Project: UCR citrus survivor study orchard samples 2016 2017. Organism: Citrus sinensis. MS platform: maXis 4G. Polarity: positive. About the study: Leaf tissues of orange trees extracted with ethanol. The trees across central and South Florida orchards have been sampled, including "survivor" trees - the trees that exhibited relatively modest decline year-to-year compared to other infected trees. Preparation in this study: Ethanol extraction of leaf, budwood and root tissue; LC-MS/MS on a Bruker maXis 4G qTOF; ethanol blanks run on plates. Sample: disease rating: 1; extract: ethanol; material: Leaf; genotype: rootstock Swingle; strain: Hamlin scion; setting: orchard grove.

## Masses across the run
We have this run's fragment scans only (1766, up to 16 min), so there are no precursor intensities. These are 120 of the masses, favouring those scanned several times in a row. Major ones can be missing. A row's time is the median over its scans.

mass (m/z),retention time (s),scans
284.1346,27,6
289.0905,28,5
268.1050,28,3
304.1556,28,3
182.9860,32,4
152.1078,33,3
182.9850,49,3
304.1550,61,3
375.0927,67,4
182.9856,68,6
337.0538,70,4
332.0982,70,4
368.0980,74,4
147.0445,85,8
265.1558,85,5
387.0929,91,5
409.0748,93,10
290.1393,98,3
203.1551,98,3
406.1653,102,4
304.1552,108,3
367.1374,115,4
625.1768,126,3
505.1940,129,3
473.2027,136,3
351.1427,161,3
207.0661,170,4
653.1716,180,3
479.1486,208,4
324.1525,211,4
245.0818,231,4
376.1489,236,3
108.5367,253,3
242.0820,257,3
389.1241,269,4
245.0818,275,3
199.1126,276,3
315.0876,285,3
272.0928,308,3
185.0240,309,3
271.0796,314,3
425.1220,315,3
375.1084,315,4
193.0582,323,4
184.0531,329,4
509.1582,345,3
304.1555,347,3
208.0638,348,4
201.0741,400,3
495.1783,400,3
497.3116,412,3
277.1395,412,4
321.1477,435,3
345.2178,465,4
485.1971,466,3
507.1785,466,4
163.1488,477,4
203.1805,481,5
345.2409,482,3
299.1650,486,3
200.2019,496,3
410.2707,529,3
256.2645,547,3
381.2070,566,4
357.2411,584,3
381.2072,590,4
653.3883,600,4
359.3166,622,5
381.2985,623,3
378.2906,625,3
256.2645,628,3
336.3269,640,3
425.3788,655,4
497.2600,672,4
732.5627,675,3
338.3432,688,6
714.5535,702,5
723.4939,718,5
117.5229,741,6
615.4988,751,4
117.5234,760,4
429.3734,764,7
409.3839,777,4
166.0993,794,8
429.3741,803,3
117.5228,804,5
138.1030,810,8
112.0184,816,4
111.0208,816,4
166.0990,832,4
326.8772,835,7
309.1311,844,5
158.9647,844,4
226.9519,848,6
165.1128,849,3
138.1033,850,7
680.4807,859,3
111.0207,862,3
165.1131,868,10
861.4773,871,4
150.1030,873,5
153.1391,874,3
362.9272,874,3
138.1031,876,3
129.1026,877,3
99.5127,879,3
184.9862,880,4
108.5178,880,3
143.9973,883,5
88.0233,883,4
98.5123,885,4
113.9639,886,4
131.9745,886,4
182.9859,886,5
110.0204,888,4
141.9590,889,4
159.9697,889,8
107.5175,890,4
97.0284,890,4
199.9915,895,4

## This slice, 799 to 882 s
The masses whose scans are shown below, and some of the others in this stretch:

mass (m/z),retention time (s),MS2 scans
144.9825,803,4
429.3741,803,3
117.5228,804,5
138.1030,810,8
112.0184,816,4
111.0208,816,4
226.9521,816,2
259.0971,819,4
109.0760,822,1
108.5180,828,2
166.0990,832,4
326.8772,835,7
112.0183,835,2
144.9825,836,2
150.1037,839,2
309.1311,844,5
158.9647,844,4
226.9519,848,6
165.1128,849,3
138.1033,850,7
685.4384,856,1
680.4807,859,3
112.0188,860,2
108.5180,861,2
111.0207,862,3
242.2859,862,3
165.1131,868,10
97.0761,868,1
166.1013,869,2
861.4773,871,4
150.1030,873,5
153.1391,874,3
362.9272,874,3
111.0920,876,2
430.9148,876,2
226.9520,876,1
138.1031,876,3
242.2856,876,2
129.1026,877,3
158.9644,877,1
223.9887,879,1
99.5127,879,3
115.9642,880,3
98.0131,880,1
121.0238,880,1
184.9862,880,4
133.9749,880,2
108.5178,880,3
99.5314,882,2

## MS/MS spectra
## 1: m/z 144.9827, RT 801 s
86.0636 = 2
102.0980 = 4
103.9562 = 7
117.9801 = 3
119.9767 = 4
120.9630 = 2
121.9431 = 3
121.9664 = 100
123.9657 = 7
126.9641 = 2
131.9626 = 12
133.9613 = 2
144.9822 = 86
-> Reads as inorganic or metal-containing ion. Confidence 0.80.

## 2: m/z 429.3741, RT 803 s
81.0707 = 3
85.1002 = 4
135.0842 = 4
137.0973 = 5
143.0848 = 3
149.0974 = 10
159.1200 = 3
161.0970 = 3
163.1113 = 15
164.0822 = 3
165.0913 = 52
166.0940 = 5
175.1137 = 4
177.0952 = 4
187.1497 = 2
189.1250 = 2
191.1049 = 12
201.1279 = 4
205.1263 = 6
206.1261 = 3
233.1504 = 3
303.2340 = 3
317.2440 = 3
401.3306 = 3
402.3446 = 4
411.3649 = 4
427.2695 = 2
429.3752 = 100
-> Ion formula C29H49O2+; adduct and structure open. This scan alone may not settle the call. Confidence 0.94.
Peak assignments: 81.0707 C6H9+; 85.1002 C6H13+; 143.0848 C11H11+; 163.1113 C11H15O+; 165.0913 C10H13O2+; 201.1279 C14H17O+; 429.3752 C29H49O2+ precursor

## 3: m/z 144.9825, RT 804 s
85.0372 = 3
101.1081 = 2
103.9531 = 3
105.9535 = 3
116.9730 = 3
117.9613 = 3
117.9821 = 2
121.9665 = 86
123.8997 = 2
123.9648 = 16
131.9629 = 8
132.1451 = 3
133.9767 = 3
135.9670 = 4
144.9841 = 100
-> Reads as inorganic or metal-containing ion. Confidence 0.80.

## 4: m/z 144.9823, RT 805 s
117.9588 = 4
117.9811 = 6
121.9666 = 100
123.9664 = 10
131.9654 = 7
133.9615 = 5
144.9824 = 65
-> Reads as inorganic or metal-containing ion. Confidence 0.80.

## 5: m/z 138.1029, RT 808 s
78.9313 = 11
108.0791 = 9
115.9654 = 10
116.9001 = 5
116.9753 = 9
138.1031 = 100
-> C7H12N3+; most likely C7H11N3 as [M+H]+. No structure assigned.

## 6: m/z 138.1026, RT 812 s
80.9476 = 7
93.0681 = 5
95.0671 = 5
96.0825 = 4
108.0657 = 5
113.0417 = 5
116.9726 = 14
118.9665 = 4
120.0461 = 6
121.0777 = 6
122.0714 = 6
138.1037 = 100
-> Tentative composition C7H12N3+.

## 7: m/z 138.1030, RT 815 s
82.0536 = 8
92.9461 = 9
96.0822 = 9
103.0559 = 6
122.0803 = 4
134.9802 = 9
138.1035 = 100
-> Tentative composition C7H12N3+. This scan alone may not settle the call.

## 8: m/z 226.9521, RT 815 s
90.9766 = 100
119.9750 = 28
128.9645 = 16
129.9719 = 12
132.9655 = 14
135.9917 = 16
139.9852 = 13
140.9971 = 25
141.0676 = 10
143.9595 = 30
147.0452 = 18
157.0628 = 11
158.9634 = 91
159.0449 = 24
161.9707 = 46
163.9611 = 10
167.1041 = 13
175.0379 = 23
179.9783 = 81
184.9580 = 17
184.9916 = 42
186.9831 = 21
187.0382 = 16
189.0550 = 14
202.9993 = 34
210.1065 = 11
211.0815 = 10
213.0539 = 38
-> Reads as salt cluster ion. This scan alone may not settle the call. Confidence 0.78.

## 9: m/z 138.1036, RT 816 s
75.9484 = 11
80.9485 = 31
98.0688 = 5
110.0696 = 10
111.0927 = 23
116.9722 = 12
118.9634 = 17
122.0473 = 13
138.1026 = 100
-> Tentative composition C7H12N3+. This scan alone may not settle the call.

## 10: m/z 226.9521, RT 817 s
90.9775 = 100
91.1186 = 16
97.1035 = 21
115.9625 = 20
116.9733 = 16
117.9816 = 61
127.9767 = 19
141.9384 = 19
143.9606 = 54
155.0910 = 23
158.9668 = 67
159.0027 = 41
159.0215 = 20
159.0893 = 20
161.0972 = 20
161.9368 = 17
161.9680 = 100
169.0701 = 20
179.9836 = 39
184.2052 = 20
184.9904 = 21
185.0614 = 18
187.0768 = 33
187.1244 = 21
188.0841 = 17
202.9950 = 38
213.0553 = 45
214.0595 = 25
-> Reads as salt cluster ion. This scan alone may not settle the call. Confidence 0.78.

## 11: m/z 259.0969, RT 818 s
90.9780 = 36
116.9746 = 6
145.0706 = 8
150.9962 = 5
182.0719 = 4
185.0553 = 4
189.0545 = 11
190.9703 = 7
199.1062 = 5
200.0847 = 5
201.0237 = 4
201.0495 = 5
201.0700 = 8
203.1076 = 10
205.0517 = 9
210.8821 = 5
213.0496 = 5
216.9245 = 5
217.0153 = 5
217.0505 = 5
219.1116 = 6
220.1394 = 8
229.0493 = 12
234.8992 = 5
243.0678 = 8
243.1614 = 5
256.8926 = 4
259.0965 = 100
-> Tentative composition C15H15O4+.

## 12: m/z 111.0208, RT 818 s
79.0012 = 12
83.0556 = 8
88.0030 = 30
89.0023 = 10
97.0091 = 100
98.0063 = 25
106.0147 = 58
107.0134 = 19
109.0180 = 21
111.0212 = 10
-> Tentative composition C2H8O3P+. This scan alone may not settle the call. Some main peaks are unassigned, so the spectrum may be mixed.

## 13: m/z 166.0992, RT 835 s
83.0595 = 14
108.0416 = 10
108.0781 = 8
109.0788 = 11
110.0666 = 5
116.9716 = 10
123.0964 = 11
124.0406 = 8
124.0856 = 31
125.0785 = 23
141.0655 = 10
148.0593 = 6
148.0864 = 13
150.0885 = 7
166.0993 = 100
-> Formula: undetermined. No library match.

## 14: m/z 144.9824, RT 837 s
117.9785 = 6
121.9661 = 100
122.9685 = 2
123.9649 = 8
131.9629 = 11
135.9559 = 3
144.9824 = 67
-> Reads as inorganic or metal-containing ion. Confidence 0.80.

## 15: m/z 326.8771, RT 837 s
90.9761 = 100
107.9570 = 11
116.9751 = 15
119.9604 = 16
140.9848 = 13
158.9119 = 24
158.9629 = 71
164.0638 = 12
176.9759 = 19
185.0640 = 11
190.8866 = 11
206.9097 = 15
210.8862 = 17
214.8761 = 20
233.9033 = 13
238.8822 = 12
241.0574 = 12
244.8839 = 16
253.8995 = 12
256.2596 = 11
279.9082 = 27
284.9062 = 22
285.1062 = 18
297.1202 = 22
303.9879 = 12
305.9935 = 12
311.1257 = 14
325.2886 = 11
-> Reads as salt cluster ion (C2H6O6Cl2Na4K+). This scan alone may not settle the call. Confidence 0.93.

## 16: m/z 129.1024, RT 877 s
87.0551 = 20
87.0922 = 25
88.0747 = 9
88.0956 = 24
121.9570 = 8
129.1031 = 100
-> Ion formula C6H13N2O+; adduct and structure open. Confidence 0.91.
Peak assignments: 87.0551 C3H7N2O+ (C3H6 lost); 87.0922 C4H11N2+ (C2H2O lost); 88.0747 C4H10NO+ (C2H3N lost); 129.1031 C6H13N2O+ precursor

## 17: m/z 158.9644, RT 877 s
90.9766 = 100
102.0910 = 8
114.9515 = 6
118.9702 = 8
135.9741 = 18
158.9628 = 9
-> Reads as salt cluster ion. This scan alone may not settle the call. Confidence 0.75.

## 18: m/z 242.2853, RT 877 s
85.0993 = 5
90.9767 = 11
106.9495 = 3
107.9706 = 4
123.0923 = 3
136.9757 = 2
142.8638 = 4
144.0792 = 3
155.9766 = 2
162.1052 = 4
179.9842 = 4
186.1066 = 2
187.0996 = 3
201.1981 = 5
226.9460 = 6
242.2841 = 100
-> Tentative composition C16H36N+.

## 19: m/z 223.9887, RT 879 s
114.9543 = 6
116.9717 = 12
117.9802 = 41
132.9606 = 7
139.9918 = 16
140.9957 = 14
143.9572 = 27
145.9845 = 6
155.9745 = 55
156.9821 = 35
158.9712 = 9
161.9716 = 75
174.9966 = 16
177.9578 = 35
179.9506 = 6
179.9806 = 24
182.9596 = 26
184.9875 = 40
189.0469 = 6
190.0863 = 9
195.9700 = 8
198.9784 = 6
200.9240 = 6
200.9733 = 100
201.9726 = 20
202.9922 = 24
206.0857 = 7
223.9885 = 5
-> Reads as inorganic or metal-containing ion. Confidence 0.80.

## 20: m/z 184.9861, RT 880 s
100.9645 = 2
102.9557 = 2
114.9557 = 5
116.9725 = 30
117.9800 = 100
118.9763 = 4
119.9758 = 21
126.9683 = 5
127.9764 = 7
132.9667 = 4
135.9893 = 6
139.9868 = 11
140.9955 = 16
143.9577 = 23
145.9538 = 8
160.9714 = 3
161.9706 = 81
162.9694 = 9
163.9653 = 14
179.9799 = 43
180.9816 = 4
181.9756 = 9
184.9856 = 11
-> Reads as inorganic or metal-containing ion. Confidence 0.80.

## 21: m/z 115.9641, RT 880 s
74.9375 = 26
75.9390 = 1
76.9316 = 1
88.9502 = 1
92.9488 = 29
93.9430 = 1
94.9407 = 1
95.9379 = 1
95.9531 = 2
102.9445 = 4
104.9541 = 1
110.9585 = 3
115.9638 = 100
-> Reads as inorganic or metal-containing ion. Confidence 0.80.

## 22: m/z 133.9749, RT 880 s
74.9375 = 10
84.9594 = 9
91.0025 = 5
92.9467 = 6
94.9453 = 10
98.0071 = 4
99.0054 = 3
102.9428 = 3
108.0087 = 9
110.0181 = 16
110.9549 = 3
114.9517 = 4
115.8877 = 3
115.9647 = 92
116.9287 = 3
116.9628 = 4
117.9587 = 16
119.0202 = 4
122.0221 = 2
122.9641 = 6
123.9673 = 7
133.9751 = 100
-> Reads as inorganic or metal-containing ion. Confidence 0.80.

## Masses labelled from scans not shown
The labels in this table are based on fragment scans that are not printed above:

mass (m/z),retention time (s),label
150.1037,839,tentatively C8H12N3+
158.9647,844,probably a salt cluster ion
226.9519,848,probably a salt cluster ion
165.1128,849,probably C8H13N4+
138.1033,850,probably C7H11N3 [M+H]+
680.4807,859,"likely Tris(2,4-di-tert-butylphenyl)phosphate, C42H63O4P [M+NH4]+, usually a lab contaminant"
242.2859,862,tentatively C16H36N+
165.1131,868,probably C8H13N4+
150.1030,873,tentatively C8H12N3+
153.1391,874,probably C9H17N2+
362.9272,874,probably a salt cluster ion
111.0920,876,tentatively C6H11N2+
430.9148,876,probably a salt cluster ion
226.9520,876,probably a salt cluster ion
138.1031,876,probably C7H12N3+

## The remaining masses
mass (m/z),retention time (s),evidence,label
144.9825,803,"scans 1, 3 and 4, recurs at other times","probably an inorganic or metal-containing ion (perhaps background, or a peak's tail)"
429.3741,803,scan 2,probably C29H49O2+
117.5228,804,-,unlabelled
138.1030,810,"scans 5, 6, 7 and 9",probably C7H11N3 [M+H]+
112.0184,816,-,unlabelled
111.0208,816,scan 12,tentatively C2H8O3P+ (the spectrum may be mixed)
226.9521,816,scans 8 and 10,probably a salt cluster ion
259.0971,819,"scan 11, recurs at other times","tentatively C15H15O4+ (perhaps background, or a peak's tail)"
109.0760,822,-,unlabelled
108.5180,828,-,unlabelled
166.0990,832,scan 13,unlabelled
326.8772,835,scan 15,probably a salt cluster ion
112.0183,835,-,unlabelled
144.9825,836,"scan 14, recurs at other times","probably an inorganic or metal-containing ion (perhaps background, or a peak's tail)"
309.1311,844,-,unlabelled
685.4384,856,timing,"probably [M+Na]+ of the molecule that gives 680.4807 (likely Tris(2,4-di-tert-butylphenyl)phosphate), usually a lab contaminant"
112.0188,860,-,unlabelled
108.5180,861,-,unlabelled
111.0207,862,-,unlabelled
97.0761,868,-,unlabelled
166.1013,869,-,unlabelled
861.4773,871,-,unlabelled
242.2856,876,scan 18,tentatively C16H36N+
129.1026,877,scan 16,C6H13N2O+
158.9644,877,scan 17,probably a salt cluster ion
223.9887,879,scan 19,probably an inorganic or metal-containing ion
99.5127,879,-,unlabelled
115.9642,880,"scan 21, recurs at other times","probably an inorganic or metal-containing ion (perhaps background, or a peak's tail)"
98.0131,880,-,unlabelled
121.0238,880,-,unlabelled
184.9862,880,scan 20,probably an inorganic or metal-containing ion
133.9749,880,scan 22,probably an inorganic or metal-containing ion
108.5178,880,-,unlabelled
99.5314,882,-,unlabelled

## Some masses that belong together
- At 859 s, 2 masses probably come from one molecule, likely Tris(2,4-di-tert-butylphenyl)phosphate (C42H63O4P), usually a lab contaminant: 680.4807 [M+NH4]+ and 685.4384 [M+Na]+.